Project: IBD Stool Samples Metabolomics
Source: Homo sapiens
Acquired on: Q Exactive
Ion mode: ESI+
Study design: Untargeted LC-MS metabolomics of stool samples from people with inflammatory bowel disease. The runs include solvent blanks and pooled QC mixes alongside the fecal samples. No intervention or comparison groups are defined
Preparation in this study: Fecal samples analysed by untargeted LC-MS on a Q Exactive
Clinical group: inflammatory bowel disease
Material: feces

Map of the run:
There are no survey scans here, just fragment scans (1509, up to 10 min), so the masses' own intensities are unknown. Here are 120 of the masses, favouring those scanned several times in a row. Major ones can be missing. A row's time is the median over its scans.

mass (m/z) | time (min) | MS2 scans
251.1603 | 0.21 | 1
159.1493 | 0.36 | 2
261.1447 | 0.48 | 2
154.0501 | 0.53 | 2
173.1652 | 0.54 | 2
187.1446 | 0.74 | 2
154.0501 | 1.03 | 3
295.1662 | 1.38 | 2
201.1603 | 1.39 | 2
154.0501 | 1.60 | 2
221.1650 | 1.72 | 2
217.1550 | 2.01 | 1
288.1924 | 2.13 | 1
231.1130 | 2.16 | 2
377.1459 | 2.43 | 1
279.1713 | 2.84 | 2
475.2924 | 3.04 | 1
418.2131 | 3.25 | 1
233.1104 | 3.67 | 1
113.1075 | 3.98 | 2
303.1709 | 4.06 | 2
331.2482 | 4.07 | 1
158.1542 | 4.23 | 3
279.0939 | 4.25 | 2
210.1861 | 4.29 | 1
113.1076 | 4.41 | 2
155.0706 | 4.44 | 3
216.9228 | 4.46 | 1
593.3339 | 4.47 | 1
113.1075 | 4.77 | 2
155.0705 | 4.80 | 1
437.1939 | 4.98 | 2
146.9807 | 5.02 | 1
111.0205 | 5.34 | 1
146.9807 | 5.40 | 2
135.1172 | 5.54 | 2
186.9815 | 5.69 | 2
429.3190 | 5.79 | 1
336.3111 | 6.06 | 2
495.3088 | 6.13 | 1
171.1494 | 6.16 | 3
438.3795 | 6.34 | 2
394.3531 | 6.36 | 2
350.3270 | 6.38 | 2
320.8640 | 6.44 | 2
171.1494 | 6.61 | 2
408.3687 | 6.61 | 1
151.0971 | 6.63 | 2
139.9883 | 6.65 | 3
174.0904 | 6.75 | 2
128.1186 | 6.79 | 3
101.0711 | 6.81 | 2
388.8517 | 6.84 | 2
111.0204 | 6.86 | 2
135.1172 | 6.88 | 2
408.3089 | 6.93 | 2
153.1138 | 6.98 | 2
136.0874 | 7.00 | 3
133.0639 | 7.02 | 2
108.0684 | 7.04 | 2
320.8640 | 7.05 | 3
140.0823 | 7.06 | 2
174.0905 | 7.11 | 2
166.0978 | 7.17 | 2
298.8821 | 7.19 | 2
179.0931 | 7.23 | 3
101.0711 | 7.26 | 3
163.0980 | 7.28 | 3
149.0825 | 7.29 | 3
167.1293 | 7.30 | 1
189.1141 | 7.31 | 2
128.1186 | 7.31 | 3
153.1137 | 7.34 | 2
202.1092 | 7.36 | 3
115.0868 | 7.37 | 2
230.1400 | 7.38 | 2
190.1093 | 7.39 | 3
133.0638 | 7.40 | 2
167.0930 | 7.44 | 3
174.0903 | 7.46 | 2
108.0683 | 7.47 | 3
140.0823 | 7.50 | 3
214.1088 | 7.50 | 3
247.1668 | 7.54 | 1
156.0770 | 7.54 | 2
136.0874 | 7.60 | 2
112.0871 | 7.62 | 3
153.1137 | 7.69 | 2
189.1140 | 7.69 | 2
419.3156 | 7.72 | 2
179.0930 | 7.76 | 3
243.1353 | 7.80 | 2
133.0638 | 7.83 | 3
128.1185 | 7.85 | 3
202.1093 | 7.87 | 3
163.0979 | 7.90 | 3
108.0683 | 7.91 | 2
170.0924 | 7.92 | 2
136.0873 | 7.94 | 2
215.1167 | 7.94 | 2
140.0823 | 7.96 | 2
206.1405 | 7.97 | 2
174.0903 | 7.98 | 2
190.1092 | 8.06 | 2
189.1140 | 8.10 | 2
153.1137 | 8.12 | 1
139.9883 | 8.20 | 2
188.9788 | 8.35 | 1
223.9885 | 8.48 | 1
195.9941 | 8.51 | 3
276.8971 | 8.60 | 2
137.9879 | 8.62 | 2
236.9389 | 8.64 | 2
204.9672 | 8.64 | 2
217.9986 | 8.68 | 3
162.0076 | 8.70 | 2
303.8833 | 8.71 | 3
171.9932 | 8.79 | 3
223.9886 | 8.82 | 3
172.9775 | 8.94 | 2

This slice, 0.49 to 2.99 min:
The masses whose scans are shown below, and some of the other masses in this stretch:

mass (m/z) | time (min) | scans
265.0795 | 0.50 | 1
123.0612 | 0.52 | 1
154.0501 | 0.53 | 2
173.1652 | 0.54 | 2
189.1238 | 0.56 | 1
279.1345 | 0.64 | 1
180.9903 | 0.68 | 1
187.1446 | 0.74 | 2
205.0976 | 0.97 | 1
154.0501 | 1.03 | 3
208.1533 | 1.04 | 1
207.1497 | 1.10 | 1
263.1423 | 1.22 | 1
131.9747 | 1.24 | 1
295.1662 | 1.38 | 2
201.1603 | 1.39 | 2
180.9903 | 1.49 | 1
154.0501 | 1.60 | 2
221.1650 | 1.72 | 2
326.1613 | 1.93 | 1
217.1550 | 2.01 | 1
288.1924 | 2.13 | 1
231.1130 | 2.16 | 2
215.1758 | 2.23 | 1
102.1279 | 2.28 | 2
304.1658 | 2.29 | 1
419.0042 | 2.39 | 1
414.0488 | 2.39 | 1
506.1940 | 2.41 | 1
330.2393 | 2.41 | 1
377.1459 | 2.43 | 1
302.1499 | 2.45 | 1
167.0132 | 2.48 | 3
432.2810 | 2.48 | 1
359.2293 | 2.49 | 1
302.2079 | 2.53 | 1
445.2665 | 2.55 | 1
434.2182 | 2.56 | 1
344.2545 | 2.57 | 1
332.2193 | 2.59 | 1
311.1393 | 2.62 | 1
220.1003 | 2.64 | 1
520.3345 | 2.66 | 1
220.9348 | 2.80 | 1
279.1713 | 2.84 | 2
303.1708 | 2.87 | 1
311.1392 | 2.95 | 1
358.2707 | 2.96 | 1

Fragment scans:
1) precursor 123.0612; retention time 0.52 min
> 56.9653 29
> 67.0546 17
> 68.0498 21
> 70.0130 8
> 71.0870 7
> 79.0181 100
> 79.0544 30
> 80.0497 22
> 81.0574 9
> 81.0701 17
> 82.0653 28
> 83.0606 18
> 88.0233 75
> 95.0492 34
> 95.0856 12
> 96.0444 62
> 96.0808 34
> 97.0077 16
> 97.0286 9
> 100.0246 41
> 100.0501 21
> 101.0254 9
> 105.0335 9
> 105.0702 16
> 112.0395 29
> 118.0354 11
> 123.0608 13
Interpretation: Precursor loses H2O + NH3 to 88.0233.

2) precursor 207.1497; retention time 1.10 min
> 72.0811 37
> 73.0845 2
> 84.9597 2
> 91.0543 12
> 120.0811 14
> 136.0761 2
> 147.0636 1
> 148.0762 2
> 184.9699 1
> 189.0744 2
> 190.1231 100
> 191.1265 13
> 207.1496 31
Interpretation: C12H19N2O+; most likely C12H18N2O as [M+H]+. No structure assigned. Confidence 0.99. Class: Benzene and substituted derivatives.
Possible structures for C12H18N2O [M+H]+ (probability):
  N-(4-aminobutyl)-2-phenylacetamide, NCCCCNC(=O)Cc1ccccc1 (in silico) (0.22)
  other (0.78)
Peak formulas, by exact mass:
  72.0811: C4H10N+ loss of C8H9NO
  91.0543: C7H7+ loss of C5H12N2O
  120.0811: C8H10N+ loss of C4H9NO
  190.1231: C12H16NO+ loss of NH3
  207.1496: precursor

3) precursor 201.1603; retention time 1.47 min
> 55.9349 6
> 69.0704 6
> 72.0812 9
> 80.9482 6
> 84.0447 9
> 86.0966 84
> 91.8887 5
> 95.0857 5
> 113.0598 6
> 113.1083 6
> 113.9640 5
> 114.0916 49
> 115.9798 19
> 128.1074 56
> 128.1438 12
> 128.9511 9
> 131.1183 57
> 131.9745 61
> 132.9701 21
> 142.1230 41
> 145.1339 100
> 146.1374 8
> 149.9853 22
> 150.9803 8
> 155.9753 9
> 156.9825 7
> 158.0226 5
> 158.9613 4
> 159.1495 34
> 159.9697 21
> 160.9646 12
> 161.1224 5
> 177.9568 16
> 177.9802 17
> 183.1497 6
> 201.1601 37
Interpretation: C10H21N2O2+; most likely C10H20N2O2 as [M+H]+. No structure assigned. Confidence 0.92.
Peak formulas, by exact mass:
  69.0704: C5H9+ loss of C5H12N2O2
  72.0812: C4H10N+ loss of C6H11NO2
  84.0447: C4H6NO+ loss of C6H15NO
  86.0966: C5H12N+ loss of C5H9NO2
  95.0857: C7H11+ loss of C3H10N2O2
  113.0598: C6H9O2+ loss of C4H12N2
  113.1083: C6H13N2+ loss of C4H8O2
  114.0916: C6H12NO+ loss of C4H9NO
  128.1074: C7H14NO+ loss of C3H7NO
  128.1438: C8H18N+ loss of C2H3NO2
  131.1183: C6H15N2O+ loss of C4H6O
  142.1230: C8H16NO+ loss of C2H5NO
  145.1339: C7H17N2O+ loss of C3H4O
  159.1495: C8H19N2O+ loss of C2H2O
  183.1497: C10H19N2O+ loss of H2O
  201.1601: precursor

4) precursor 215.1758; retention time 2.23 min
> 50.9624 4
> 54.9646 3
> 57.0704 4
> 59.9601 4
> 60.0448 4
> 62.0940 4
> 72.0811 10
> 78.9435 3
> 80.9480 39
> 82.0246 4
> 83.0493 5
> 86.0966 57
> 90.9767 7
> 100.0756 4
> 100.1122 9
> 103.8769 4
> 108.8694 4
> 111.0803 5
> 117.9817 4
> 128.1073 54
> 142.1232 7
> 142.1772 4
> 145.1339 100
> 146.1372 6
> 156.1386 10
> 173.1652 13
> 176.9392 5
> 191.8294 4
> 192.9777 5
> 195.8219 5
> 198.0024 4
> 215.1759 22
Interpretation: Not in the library, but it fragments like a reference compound (CCC(=O)NCCCCCNC(C)=O) offset by +14.0157 = +CH2. Ion C11H23N2O2+, neutral C11H22N2O2. The link is tentative.
Peak formulas, by exact mass:
  60.0448: C2H6NO+ loss of C9H17NO
  72.0811: C4H10N+ loss of C7H13NO2
  86.0966: C5H12N+ loss of C6H11NO2
  100.0756: C5H10NO+ loss of C6H13NO
  100.1122: C6H14N+ loss of C5H9NO2
  128.1073: C7H14NO+ loss of C4H9NO
  142.1232: C8H16NO+ loss of C3H7NO
  145.1339: C7H17N2O+ loss of C4H6O
  156.1386: C9H18NO+ loss of C2H5NO
  173.1652: C9H21N2O+ loss of C2H2O
  215.1759: precursor

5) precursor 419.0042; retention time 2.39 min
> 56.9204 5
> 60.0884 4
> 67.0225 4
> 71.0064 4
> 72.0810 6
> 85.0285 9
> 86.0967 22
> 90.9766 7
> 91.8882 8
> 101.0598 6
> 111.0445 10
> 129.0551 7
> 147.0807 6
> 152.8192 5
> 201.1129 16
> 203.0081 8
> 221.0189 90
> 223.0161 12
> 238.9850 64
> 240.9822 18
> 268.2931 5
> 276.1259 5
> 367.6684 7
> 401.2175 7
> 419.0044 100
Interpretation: By mass alone: 129.0551 C6H9O3+, 111.0445 C6H7O2+, 101.0598 C5H9O2+, 86.0967 C5H12N+, 85.0285 C4H5O2+, 72.0810 C4H10N+.

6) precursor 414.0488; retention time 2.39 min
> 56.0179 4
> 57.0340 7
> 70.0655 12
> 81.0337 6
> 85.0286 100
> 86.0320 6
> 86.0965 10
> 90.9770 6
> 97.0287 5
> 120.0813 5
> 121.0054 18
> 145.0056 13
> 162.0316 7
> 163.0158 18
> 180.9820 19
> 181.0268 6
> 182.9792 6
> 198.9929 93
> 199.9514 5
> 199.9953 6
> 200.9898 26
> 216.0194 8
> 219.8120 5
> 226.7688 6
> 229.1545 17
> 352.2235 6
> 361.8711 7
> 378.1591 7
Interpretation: The ion is C12H23Cl3NO8+. Confidence 1.00. Class: Organooxygen compounds.
Peak formulas, by exact mass:
  57.0340: C3H5O+
  81.0337: C5H5O+
  85.0286: C4H5O2+
  97.0287: C5H5O2+
  121.0054: C4H6ClO2+
  145.0056: C6H6ClO2+
  162.0316: C6H9ClNO2+
  163.0158: C6H8ClO3+
  180.9820: C6H7Cl2O2+
  181.0268: C6H10ClO4+
  198.9929: C6H9Cl2O3+
  199.9514: C4H4Cl2NO4+
  216.0194: C6H12Cl2NO3+ loss of C6H11ClO5

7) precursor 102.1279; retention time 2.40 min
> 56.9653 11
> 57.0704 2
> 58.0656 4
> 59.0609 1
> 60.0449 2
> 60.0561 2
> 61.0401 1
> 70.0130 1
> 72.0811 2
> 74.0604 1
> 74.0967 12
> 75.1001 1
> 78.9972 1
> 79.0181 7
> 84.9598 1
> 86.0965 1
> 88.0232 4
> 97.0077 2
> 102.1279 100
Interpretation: [M+H]+ of C6H15N; best candidate, uncertain: Triethylamine, CCN(CC)CC.

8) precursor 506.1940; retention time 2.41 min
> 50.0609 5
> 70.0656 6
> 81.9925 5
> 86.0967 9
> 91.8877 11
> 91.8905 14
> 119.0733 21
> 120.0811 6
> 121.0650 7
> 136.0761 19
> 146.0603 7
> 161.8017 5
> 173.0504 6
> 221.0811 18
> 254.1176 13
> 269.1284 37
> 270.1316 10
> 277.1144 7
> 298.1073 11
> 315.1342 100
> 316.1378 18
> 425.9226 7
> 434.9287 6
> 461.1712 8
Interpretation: C27H28N3O7+; most likely C27H27N3O7 as [M+H]+. No structure assigned. Confidence 0.91. Class: Carboxylic acids and derivatives.
Peak formulas, by exact mass:
  70.0656: C4H8N+
  81.9925: C3NO2+
  86.0967: C5H12N+
  119.0733: C8H9N+•
  120.0811: C8H10N+
  121.0650: C8H9O+
  136.0761: C8H10NO+
  146.0603: C9H8NO+
  221.0811: C12H13O4+
  254.1176: C16H16NO2+
  269.1284: C16H17N2O2+
  298.1073: C17H16NO4+
  315.1342: C17H19N2O4+ loss of C10H9NO3
  461.1712: C26H25N2O6+ loss of CH3NO

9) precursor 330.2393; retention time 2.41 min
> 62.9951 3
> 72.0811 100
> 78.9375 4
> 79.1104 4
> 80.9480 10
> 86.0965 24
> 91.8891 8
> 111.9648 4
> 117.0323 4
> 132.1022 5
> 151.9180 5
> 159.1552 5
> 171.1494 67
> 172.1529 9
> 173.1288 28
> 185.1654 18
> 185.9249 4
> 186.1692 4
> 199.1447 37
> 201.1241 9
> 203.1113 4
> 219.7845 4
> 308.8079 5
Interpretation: C16H32N3O4+; most likely C16H31N3O4 as [M+H]+. No structure assigned. Confidence 0.95.
Possible structures for C16H31N3O4 [M+H]+ (probability):
  Val-Val-Leu, CC(C)CC(NC(=O)C(NC(=O)C(N)C(C)C)C(C)C)C(=O)O (0.29)
  Val-Val-Ile, CCC(C)C(NC(=O)C(NC(=O)C(N)C(C)C)C(C)C)C(=O)O (0.18)
  other (0.53)
Peak formulas, by exact mass:
  72.0811: C4H10N+
  86.0965: C5H12N+
  132.1022: C6H14NO2+ loss of C10H18N2O2
  171.1494: C9H19N2O+ loss of C7H13NO3
  173.1288: C8H17N2O2+ loss of C8H15NO2
  185.1654: C10H21N2O+ loss of C6H11NO3
  199.1447: C10H19N2O2+ loss of C6H13NO2
  201.1241: C9H17N2O3+ loss of C7H15NO

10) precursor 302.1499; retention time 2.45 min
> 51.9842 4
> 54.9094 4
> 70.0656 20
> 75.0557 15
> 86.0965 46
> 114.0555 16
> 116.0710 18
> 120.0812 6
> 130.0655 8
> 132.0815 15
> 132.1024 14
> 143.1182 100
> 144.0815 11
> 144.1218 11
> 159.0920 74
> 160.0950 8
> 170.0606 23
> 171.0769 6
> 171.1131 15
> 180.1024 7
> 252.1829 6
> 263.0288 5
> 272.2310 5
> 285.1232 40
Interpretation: [M+H]+ of C16H19N3O3; probably trp-pro, NC(Cc1c[nH]c2ccccc12)C(=O)N1CCCC1C(=O)O or a near isomer. Confidence 0.79. Class: Carboxylic acids and derivatives.
Peak formulas, by exact mass:
  70.0656: C4H8N+
  75.0557: C2H7N2O+
  86.0965: C5H12N+
  114.0555: C5H8NO2+ loss of C11H12N2O
  116.0710: C5H10NO2+ loss of C11H10N2O
  120.0812: C8H10N+ loss of C8H10N2O3
  130.0655: C9H8N+ loss of C7H12N2O3
  132.0815: C9H10N+ loss of C7H10N2O3
  132.1024: C6H14NO2+ loss of C10H6N2O
  143.1182: C7H15N2O+ loss of C9H5NO2
  144.0815: C10H10N+ loss of C6H10N2O3
  159.0920: C10H11N2+ loss of C6H9NO3
  170.0606: C11H8NO+ loss of C5H12N2O2
  171.0769: C7H11N2O3+ loss of C9H9N
  171.1131: C8H15N2O2+ loss of C8H5NO
  180.1024: C10H14NO2+ loss of C6H6N2O
  285.1232: C16H17N2O3+ loss of NH3

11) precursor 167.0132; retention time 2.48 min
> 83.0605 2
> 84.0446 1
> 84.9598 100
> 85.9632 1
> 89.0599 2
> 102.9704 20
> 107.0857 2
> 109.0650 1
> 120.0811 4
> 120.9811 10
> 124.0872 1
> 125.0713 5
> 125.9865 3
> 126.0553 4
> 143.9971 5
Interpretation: Likely inorganic or metal-containing ion. Confidence 0.80.

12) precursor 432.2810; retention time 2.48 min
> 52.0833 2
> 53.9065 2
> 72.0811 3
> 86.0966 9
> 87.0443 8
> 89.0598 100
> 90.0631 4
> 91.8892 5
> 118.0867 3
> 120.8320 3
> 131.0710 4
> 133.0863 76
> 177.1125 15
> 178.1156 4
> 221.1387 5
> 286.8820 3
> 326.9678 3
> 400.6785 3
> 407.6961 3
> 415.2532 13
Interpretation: Likely Nonaethylene glycol, OCCOCCOCCOCCOCCOCCOCCOCCOCCO (C18H38O10, [M+NH4]+). Confidence 0.86. Class: Organooxygen compounds.
Possible structures for C18H38O10 [M+NH4]+ (probability):
  Nonaethylene glycol, OCCOCCOCCOCCOCCOCCOCCOCCOCCO (0.86)
  other (0.14)
Peak formulas, by exact mass:
  87.0443: C4H7O2+
  89.0598: C4H9O2+ from *CCOCCO
  133.0863: C6H13O3+ from *CCOCCOCCO
  177.1125: C8H17O4+ from *CCOCCOCCOCCO
  221.1387: C10H21O5+ from *CCOCCOCCOCCOCCO
  415.2532: C18H39O10+ loss of NH3

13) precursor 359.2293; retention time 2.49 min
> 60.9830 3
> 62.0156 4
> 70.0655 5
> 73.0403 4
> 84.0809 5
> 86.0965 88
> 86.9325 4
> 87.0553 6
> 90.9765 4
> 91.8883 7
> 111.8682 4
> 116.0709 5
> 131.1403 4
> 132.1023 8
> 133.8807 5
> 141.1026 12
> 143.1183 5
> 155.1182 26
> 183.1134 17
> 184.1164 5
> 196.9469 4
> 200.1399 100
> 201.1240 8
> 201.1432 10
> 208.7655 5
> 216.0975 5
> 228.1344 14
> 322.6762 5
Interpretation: Tentatively Asn-Leu-Ile, CCC(C)C(NC(=O)C(CC(C)C)NC(=O)C(N)CC(N)=O)C(=O)O or a related isomer (C16H30N4O5, [M+H]+). Confidence 0.52. Class: Polypeptides.
Peak formulas, by exact mass:
  70.0655: C4H8N+
  84.0809: C5H10N+
  86.0965: C5H12N+
  87.0553: C3H7N2O+
  116.0709: C5H10NO2+
  132.1023: C6H14NO2+
  141.1026: C7H13N2O+
  143.1183: C7H15N2O+
  155.1182: C8H15N2O+
  183.1134: C9H15N2O2+ loss of C7H16N2O3
  200.1399: C9H18N3O2+ loss of C7H13NO3
  201.1240: C9H17N2O3+ loss of C7H14N2O2
  216.0975: C8H14N3O4+ loss of C8H17NO
  228.1344: C10H18N3O3+ loss of C6H13NO2

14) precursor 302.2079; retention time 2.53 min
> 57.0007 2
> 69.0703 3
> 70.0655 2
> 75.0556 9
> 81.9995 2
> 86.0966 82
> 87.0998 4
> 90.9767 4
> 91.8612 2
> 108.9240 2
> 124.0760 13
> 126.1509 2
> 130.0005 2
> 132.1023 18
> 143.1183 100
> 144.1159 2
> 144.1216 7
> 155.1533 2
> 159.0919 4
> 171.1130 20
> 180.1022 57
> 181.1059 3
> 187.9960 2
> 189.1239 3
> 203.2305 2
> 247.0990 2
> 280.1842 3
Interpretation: Ion formula probably C14H28N3O4+. Confidence 0.69.
Peak formulas, by exact mass:
  75.0556: C2H7N2O+
  86.0966: C5H12N+
  124.0760: C7H10NO+ loss of C7H18N2O3
  132.1023: C6H14NO2+ loss of C8H14N2O2
  143.1183: C7H15N2O+ loss of C7H13NO3
  171.1130: C8H15N2O2+ loss of C6H13NO2

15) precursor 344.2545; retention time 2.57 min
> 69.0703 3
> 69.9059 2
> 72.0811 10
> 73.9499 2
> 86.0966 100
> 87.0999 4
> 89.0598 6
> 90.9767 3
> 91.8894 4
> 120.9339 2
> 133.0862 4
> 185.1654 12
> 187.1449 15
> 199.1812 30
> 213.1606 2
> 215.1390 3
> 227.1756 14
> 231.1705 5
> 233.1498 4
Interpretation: C17H34N3O4+; most likely C17H33N3O4 as [M+H]+. No structure assigned. Confidence 0.92. Class: Polypeptides.
Peak formulas, by exact mass:
  72.0811: C4H10N+
  86.0966: C5H12N+
  185.1654: C10H21N2O+ loss of C7H13NO3
  187.1449: C9H19N2O2+ loss of C8H15NO2
  199.1812: C11H23N2O+ loss of C6H11NO3
  227.1756: C12H23N2O2+ loss of C5H11NO2
  231.1705: C11H23N2O3+ loss of C6H11NO
  233.1498: C10H21N2O4+ loss of C7H13N

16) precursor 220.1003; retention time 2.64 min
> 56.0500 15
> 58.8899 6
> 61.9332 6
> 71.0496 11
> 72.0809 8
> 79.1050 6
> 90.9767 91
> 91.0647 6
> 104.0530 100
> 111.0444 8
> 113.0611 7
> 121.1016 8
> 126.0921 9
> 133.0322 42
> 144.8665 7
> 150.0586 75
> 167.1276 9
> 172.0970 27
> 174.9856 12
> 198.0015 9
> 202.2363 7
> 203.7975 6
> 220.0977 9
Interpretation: C9H18NO3S+; most likely C9H17NO3S as [M+H]+. No structure assigned. Confidence 0.97. Class: Carboxylic acids and derivatives.
Possible structures for C9H17NO3S [M+H]+ (probability):
  Met-C4:0, CCCC(=O)NC(CCSC)C(=O)O (0.18)
  other (0.82)
Peak formulas, by exact mass:
  56.0500: C3H6N+ loss of C6H12O3S
  71.0496: C4H7O+ loss of C5H11NO2S
  72.0809: C4H10N+ loss of C5H8O3S
  104.0530: C4H10NS+ loss of C5H8O3
  111.0444: C6H7O2+
  121.1016: C9H13+
  126.0921: C7H12NO+ loss of C2H6O2S
  133.0322: C5H9O2S+ loss of C4H9NO
  150.0586: C5H12NO2S+ loss of C4H6O
  172.0970: C8H14NO3+ loss of CH4S

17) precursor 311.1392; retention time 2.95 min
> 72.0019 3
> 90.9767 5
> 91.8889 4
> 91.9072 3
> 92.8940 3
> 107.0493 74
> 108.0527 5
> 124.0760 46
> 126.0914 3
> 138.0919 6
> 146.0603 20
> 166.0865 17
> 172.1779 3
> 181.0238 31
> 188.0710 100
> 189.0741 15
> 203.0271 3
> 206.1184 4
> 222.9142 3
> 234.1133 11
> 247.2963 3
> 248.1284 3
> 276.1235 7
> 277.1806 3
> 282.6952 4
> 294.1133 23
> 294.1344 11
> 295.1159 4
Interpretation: C18H19N2O3+; most likely C18H18N2O3 as [M+H]+. No structure assigned. Confidence 0.98.
Peak formulas, by exact mass:
  107.0493: C7H7O+
  124.0760: C7H10NO+ loss of C11H9NO2
  138.0919: C8H12NO+ loss of C10H7NO2
  146.0603: C9H8NO+ loss of C9H11NO2
  166.0865: C9H12NO2+ loss of C9H7NO
  188.0710: C11H10NO2+ loss of C7H9NO
  234.1133: C13H16NO3+ loss of C5H3N
  294.1133: C18H16NO3+ loss of NH3

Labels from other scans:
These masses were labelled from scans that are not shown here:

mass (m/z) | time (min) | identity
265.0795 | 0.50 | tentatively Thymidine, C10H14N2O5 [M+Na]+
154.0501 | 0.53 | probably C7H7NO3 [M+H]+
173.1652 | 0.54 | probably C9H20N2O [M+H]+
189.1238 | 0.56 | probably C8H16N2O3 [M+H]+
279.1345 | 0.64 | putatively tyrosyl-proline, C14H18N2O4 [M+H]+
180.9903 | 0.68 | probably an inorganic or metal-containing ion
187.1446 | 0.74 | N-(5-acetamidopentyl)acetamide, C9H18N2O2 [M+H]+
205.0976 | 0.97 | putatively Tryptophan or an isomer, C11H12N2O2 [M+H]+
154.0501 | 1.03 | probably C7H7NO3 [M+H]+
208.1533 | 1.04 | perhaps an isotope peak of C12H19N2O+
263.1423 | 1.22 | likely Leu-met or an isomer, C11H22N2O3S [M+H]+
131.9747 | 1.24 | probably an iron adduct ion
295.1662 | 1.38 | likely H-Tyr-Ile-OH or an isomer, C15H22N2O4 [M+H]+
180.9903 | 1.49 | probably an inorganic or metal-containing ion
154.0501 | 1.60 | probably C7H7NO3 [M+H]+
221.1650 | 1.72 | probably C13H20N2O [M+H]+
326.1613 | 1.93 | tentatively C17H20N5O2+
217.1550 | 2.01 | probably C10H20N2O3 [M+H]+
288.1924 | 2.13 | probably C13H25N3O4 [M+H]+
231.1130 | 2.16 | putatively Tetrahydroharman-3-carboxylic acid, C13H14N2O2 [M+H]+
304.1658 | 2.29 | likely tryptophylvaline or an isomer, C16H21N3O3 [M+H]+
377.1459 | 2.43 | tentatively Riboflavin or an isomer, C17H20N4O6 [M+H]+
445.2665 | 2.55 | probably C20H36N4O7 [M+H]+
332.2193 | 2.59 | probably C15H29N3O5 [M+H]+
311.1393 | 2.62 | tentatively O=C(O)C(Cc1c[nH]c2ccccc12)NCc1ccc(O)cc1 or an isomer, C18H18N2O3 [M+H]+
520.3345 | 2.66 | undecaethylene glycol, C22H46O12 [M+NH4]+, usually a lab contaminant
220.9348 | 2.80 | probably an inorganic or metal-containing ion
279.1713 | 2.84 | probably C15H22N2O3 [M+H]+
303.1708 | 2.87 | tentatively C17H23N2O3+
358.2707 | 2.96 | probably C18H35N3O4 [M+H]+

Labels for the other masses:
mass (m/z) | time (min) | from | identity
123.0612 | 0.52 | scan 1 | no label
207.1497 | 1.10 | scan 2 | probably C12H18N2O [M+H]+
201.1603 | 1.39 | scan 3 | probably C10H20N2O2 [M+H]+
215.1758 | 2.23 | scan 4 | C11H23N2O2+
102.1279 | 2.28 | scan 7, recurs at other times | tentatively Triethylamine, C6H15N [M+H]+, usually a lab contaminant (perhaps background, or a peak's tail)
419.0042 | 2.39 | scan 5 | no label
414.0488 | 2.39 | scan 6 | C12H23Cl3NO8+
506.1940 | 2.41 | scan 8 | probably C27H27N3O7 [M+H]+
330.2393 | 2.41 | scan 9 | probably C16H31N3O4 [M+H]+
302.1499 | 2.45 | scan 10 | likely trp-pro or an isomer, C16H19N3O3 [M+H]+
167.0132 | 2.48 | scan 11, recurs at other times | probably an inorganic or metal-containing ion (perhaps background, or a peak's tail)
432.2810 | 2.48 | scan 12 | likely Nonaethylene glycol, C18H38O10 [M+NH4]+, usually a lab contaminant
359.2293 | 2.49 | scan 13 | tentatively Asn-Leu-Ile or an isomer, C16H30N4O5 [M+H]+
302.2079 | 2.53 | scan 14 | tentatively C14H28N3O4+
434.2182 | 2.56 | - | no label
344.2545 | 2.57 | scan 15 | probably C17H33N3O4 [M+H]+
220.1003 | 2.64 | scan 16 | probably C9H17NO3S [M+H]+
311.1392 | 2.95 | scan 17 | probably C18H18N2O3 [M+H]+